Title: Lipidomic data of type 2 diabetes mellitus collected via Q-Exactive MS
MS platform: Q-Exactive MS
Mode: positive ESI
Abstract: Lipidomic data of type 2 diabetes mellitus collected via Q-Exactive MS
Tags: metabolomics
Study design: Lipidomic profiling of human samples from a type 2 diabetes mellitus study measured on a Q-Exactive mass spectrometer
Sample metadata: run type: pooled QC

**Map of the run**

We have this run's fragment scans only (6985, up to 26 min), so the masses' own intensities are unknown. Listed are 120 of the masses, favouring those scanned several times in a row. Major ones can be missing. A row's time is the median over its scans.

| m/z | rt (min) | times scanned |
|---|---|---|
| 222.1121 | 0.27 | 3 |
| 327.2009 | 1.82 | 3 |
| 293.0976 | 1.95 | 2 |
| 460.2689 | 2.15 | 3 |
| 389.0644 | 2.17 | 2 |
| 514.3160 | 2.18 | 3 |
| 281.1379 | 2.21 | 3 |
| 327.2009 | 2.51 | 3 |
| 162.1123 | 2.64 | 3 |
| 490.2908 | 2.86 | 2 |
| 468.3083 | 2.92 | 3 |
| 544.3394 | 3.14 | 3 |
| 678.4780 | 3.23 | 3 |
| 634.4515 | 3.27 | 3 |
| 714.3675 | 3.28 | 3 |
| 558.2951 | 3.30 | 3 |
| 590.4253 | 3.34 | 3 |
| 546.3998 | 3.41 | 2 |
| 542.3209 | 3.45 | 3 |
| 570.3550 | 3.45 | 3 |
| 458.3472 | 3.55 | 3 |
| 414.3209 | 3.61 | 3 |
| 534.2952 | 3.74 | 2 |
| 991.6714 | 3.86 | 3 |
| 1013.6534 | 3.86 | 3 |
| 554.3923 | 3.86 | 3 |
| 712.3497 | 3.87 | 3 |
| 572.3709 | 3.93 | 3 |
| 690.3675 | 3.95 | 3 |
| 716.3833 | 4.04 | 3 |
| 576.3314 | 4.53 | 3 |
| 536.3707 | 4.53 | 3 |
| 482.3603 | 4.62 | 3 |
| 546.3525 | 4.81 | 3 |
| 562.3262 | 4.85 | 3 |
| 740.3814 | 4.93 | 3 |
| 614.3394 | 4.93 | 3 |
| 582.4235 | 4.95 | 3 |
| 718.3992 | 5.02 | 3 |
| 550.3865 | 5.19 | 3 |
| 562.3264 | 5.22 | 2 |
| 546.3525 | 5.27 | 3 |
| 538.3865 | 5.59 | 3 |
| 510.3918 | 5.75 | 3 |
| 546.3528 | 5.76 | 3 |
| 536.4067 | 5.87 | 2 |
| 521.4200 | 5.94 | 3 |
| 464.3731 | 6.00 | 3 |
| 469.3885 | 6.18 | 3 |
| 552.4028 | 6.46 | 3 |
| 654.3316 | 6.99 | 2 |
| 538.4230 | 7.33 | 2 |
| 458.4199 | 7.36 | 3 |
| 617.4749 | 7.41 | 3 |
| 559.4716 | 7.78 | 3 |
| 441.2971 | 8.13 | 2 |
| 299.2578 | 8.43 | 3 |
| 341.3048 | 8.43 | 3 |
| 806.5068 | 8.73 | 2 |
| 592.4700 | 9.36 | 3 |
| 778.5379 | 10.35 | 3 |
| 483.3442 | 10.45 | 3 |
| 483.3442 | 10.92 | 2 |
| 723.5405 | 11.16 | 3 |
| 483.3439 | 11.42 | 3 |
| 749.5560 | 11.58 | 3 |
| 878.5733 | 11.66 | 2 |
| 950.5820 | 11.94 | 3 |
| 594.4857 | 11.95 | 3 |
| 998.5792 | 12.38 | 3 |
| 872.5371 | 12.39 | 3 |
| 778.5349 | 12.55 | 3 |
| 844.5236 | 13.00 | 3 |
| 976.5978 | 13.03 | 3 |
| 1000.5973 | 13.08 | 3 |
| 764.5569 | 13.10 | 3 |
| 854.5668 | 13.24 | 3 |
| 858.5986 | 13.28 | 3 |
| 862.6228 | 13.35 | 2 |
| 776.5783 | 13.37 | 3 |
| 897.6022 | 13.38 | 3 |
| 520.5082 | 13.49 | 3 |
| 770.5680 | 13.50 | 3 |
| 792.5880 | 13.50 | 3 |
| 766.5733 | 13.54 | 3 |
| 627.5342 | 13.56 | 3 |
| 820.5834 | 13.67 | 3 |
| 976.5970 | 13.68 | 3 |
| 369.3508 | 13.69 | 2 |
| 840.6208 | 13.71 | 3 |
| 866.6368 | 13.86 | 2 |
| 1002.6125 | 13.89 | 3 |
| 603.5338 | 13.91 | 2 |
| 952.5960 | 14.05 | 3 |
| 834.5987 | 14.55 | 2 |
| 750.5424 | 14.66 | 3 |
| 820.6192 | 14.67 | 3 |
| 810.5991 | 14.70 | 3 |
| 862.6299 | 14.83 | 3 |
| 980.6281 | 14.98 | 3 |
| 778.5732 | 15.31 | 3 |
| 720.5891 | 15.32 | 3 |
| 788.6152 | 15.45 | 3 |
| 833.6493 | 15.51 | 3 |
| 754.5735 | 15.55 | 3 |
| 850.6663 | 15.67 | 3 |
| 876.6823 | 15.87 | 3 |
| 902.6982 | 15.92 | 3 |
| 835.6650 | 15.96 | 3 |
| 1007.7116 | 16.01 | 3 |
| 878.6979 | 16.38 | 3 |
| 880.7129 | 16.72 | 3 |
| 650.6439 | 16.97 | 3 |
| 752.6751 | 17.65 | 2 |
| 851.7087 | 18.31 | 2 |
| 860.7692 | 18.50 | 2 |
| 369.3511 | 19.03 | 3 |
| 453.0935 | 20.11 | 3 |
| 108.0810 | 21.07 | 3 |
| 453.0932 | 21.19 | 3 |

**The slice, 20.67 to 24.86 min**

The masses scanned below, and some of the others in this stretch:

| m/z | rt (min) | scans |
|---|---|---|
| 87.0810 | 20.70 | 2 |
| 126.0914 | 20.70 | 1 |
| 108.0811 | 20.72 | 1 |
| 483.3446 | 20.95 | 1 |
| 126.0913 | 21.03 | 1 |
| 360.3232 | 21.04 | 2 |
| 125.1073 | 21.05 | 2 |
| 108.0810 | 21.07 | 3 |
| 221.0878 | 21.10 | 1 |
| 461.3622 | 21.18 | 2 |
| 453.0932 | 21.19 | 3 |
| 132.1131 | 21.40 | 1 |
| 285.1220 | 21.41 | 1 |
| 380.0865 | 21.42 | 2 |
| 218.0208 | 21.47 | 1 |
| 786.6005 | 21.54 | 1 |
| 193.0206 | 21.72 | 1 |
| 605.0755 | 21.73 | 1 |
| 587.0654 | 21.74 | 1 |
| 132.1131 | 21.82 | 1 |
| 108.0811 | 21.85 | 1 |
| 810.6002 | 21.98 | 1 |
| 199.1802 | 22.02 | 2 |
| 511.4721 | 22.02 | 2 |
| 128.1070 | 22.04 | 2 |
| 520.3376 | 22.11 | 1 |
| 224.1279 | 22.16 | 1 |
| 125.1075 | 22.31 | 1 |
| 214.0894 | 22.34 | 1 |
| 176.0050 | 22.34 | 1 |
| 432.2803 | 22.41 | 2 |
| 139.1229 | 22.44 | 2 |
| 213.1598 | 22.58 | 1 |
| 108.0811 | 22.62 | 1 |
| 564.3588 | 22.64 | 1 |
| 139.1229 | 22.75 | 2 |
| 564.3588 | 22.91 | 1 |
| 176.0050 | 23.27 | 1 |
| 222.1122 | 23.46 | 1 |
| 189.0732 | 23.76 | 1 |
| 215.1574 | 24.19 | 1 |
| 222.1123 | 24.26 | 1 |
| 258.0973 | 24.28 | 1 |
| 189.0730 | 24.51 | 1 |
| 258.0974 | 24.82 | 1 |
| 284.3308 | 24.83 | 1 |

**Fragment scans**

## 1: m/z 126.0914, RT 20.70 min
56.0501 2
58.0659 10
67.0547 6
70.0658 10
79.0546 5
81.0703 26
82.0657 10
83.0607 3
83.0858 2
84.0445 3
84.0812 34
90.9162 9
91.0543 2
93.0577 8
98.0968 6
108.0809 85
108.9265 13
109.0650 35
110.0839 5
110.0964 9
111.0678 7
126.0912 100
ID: Ion formula C7H12NO+; adduct and structure open. (p = 0.99).
Peak formulas, by exact mass:
- 58.0659: C3H8N+ loss of C4H4O
- 67.0547: C5H7+ loss of C2H5NO
- 70.0658: C4H8N+ loss of C3H4O
- 79.0546: C6H7+ loss of CH5NO
- 81.0703: C6H9+ loss of CH3NO
- 82.0657: C5H8N+ loss of C2H4O
- 84.0812: C5H10N+ loss of C2H2O
- 98.0968: C6H12N+ loss of CO
- 108.0809: C7H10N+ loss of H2O
- 109.0650: C7H9O+ loss of NH3
- 126.0912: precursor

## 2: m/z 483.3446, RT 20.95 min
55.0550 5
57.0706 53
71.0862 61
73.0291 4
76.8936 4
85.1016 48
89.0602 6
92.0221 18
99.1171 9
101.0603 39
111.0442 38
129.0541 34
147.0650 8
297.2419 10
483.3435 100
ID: Likely formula C29H48O4 ([M+Na]+, ion C29H48NaO4+). (p = 0.87). Class: Benzene and substituted derivatives. Another ion of the same compound would help confirm this.
Peak formulas, by exact mass:
- 55.0550: C4H7+
- 57.0706: C4H9+
- 71.0862: C5H11+
- 73.0291: C3H5O2+
- 85.1016: C6H13+
- 99.1171: C7H15+
- 101.0603: C5H9O2+
- 111.0442: C6H7O2+
- 129.0541: C6H9O3+
- 147.0650: C6H11O4+
- 483.3435: precursor

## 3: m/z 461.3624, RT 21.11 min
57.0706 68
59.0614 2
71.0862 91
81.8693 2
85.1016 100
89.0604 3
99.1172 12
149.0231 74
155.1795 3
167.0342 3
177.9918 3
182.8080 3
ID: Ion formula C29H49O4+; adduct and structure open. (p = 1.00). Class: Benzene and substituted derivatives.
Peak formulas, by exact mass:
- 57.0706: C4H9+
- 71.0862: C5H11+
- 85.1016: C6H13+
- 99.1172: C7H15+
- 149.0231: C8H5O3+

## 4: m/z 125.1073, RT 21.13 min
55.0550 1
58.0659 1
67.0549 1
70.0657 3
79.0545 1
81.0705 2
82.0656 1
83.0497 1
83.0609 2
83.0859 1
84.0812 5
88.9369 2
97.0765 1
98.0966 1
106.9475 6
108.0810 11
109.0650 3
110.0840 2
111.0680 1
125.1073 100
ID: Ion formula C7H13N2+; adduct and structure open. (p = 0.97).
Peak formulas, by exact mass:
- 55.0550: C4H7+ loss of C3H6N2
- 58.0659: C3H8N+ loss of C4H5N
- 67.0549: C5H7+ loss of C2H6N2
- 70.0657: C4H8N+ loss of C3H5N
- 79.0545: C6H7+ loss of CH6N2
- 81.0705: C6H9+ loss of CH4N2
- 82.0656: C5H8N+ loss of C2H5N
- 83.0609: C4H7N2+ loss of C3H6
- 83.0859: C6H11+ loss of CH2N2
- 84.0812: C5H10N+ loss of C2H3N
- 97.0765: C5H9N2+ loss of C2H4
- 98.0966: C6H12N+ loss of HCN
- 108.0810: C7H10N+ loss of NH3
- 125.1073: precursor

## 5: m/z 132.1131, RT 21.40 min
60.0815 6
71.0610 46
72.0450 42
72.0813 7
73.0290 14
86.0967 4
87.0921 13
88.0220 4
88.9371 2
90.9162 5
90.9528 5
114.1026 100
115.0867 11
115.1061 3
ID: Ion formula C5H14N3O+; adduct and structure open. (p = 1.00).
Peak formulas, by exact mass:
- 60.0815: C3H10N+ loss of C2H4N2O
- 71.0610: C3H7N2+ loss of C2H7NO
- 72.0450: C3H6NO+ loss of C2H8N2
- 72.0813: C4H10N+ loss of CH4N2O
- 87.0921: C4H11N2+ loss of CH3NO
- 114.1026: C5H12N3+ loss of H2O
- 115.0867: C5H11N2O+ loss of NH3

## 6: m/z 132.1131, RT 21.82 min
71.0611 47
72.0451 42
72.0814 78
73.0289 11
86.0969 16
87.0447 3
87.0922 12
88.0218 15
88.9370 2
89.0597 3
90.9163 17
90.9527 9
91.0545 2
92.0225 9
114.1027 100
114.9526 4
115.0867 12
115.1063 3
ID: Ion formula C5H14N3O+; adduct and structure open. (p = 1.00).
Peak formulas, by exact mass:
- 71.0611: C3H7N2+ loss of C2H7NO
- 72.0451: C3H6NO+ loss of C2H8N2
- 72.0814: C4H10N+ loss of CH4N2O
- 87.0922: C4H11N2+ loss of CH3NO
- 114.1027: C5H12N3+ loss of H2O
- 115.0867: C5H11N2O+ loss of NH3

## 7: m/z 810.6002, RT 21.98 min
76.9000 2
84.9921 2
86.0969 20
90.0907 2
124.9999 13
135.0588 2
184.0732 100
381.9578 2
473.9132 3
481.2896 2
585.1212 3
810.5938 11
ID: Lipid: PC 38:4 (C46H84NO8P, [M+H]+).
Peak formulas, by exact mass:
- 86.0969: C5H12N+
- 124.9999: C2H6O4P+
- 184.0732: C5H15NO4P+
- 810.5938: precursor

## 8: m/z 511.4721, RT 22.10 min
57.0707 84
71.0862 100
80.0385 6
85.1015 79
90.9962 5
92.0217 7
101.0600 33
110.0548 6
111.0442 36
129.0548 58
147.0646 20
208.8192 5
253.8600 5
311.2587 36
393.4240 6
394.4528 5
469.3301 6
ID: Ion formula C32H63O4+; adduct and structure open. (p = 0.99). Class: Fatty Acyls.
Peak formulas, by exact mass:
- 57.0707: C4H9+
- 71.0862: C5H11+
- 85.1015: C6H13+
- 101.0600: C5H9O2+
- 111.0442: C6H7O2+
- 129.0548: C6H9O3+
- 147.0646: C6H11O4+
- 311.2587: C19H35O3+

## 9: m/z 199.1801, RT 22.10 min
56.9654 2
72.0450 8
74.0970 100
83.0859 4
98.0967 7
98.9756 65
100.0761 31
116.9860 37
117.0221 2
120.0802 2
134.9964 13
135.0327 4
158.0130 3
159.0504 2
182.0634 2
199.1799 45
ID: Likely formula C11H22N2O ([M+H]+, ion C11H23N2O+). (p = 0.95).
Candidates for C11H22N2O [M+H]+, with the chance of each:
- 0.13 3-cyclohexyl-1,1-diethylurea, CCN(CC)C(=O)NC1CCCCC1
- 0.87 other
Peak formulas, by exact mass:
- 72.0450: C3H6NO+ loss of C8H17N
- 74.0970: C4H12N+ loss of C7H11NO
- 98.0967: C6H12N+ loss of C5H11NO
- 100.0761: C5H10NO+ loss of C6H13N
- 199.1799: precursor

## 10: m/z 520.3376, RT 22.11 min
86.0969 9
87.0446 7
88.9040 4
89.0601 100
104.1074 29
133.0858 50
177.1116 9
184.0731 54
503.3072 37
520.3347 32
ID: Level 3: LPC 18:2 | C26H50NO7P | [M+H]+.
Peak formulas, by exact mass:
- 86.0969: C5H12N+
- 87.0446: C4H7O2+
- 104.1074: C5H14NO+
- 184.0731: C5H15NO4P+

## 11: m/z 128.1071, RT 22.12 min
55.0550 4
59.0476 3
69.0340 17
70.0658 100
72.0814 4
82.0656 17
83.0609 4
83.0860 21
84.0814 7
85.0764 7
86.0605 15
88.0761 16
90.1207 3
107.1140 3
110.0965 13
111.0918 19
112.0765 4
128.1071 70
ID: Ion formula C7H14NO+; adduct and structure open. (p = 0.99).
Peak formulas, by exact mass:
- 55.0550: C4H7+ loss of C3H7NO
- 69.0340: C4H5O+ loss of C3H9N
- 70.0658: C4H8N+ loss of C3H6O
- 82.0656: C5H8N+ loss of C2H6O
- 83.0860: C6H11+ loss of CH3NO
- 84.0814: C5H10N+ loss of C2H4O
- 86.0605: C4H8NO+ loss of C3H6
- 88.0761: C4H10NO+ loss of C3H4
- 110.0965: C7H12N+ loss of H2O
- 128.1071: precursor

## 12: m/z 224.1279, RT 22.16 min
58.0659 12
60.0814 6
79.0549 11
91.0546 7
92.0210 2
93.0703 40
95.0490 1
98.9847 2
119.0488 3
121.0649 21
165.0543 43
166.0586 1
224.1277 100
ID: Ion formula C12H18NO3+; adduct and structure open. (p = 1.00).
Candidates for C12H18NO3 [M]+, with the chance of each:
- 0.10 tyrosine betaine, C[N+](C)(C)C(Cc1ccc(O)cc1)C(=O)O
- 0.05 C[N+](C)(C)CC(OC(=O)O)c1ccccc1 (in silico)
- 0.85 other
Peak formulas, by exact mass:
- 58.0659: C3H8N+ loss of C9H10O3
- 60.0814: C3H10N+ loss of C9H8O3
- 79.0549: C6H7+ loss of C6H11NO3
- 91.0546: C7H7+ loss of C5H11NO3
- 93.0703: C7H9+ loss of C5H9NO3
- 119.0488: C8H7O+ loss of C4H11NO2
- 121.0649: C8H9O+ loss of C4H9NO2
- 165.0543: C9H9O3+ loss of C3H9N
- 224.1277: precursor

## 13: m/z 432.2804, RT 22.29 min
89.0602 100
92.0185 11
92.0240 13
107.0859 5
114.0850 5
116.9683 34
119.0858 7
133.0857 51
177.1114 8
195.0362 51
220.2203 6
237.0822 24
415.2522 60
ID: Ion formula probably C18H42NO10+. This spectrum alone may not be enough to confirm it.

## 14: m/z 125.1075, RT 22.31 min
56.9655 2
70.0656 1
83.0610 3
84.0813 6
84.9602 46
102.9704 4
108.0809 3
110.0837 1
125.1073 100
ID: Ion formula probably C7H13N2+.

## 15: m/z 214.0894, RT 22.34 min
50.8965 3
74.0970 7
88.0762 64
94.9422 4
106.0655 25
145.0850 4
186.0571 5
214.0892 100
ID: Ion formula C10H16NO2S+; adduct and structure open. (p = 0.99).
Peak formulas, by exact mass:
- 74.0970: C4H12N+ loss of C6H4O2S
- 88.0762: C4H10NO+ loss of C6H6OS
- 106.0655: C7H8N+ loss of C3H8O2S
- 214.0892: precursor

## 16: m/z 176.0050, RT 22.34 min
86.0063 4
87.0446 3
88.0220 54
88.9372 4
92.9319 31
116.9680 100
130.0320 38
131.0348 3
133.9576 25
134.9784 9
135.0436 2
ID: Likely inorganic or metal-containing ion. (p = 0.80)

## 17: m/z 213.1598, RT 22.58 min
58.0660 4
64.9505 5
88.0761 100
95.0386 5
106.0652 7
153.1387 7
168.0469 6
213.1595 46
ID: Likely formula C11H20N2O2 ([M+H]+, ion C11H21N2O2+). (p = 0.97). Class: Oxazinanes.
Candidates for C11H20N2O2 [M+H]+, with the chance of each:
- 0.28 N-cyclohexylmorpholine-4-carboxamide, O=C(NC1CCCCC1)N1CCOCC1
- 0.72 other
Peak formulas, by exact mass:
- 58.0660: C3H8N+ loss of C8H13NO2
- 88.0761: C4H10NO+ loss of C7H11NO
- 106.0652: C7H8N+
- 153.1387: C9H17N2+ loss of C2H4O2
- 213.1595: precursor

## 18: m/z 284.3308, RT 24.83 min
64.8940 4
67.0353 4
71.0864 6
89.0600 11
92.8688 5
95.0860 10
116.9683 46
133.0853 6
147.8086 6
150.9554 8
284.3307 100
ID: No formula scored well. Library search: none.

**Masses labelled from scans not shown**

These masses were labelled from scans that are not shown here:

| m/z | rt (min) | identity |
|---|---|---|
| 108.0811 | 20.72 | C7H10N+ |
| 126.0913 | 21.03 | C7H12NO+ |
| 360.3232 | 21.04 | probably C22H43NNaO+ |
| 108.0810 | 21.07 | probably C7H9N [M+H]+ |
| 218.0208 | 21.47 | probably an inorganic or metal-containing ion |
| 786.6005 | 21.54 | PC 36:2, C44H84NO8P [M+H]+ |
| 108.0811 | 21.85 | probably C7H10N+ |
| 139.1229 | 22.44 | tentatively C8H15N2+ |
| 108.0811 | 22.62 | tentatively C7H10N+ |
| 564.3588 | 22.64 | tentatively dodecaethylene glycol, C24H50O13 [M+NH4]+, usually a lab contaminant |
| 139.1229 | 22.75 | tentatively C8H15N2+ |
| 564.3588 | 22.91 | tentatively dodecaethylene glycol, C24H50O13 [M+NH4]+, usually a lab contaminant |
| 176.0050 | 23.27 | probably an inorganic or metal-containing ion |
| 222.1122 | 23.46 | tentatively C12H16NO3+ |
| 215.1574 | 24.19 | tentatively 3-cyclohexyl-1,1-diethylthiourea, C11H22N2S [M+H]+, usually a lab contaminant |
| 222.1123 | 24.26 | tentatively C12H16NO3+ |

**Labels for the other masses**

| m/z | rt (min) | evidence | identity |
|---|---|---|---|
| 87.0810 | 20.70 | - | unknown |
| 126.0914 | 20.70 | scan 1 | C7H12NO+ |
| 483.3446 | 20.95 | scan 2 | probably C29H48O4 [M+Na]+ |
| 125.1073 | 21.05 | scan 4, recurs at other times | C7H13N2+ (perhaps background, or a peak's tail) |
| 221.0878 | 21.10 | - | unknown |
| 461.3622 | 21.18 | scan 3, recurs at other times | C29H49O4+ (perhaps background, or a peak's tail) |
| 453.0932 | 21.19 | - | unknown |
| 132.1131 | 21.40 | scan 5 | C5H14N3O+ |
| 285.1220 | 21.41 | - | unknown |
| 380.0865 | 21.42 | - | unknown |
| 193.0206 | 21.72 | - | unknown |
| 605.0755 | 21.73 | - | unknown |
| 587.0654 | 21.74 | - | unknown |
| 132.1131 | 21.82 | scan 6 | C5H14N3O+ |
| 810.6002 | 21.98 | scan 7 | PC 38:4, C46H84NO8P [M+H]+ |
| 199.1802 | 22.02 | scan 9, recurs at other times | probably C11H22N2O [M+H]+ (perhaps background, or a peak's tail) |
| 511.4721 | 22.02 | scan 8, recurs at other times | C32H63O4+ (perhaps background, or a peak's tail) |
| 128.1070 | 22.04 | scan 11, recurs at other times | C7H14NO+ (perhaps background, or a peak's tail) |
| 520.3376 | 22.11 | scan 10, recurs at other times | LPC 18:2, C26H50NO7P [M+H]+ (perhaps background, or a peak's tail) |
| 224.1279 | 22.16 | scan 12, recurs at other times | C12H18NO3+ (perhaps background, or a peak's tail) |
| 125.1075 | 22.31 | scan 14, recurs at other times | tentatively C7H13N2+ (perhaps background, or a peak's tail) |
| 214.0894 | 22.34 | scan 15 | C10H16NO2S+ |
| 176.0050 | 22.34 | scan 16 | probably an inorganic or metal-containing ion |
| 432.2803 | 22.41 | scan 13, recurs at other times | tentatively C18H42NO10+ (perhaps background, or a peak's tail) |
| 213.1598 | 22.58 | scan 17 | probably C11H20N2O2 [M+H]+ |
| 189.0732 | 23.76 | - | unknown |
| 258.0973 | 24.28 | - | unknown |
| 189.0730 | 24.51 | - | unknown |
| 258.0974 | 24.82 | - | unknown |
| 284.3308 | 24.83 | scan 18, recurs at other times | unknown (perhaps background, or a peak's tail) |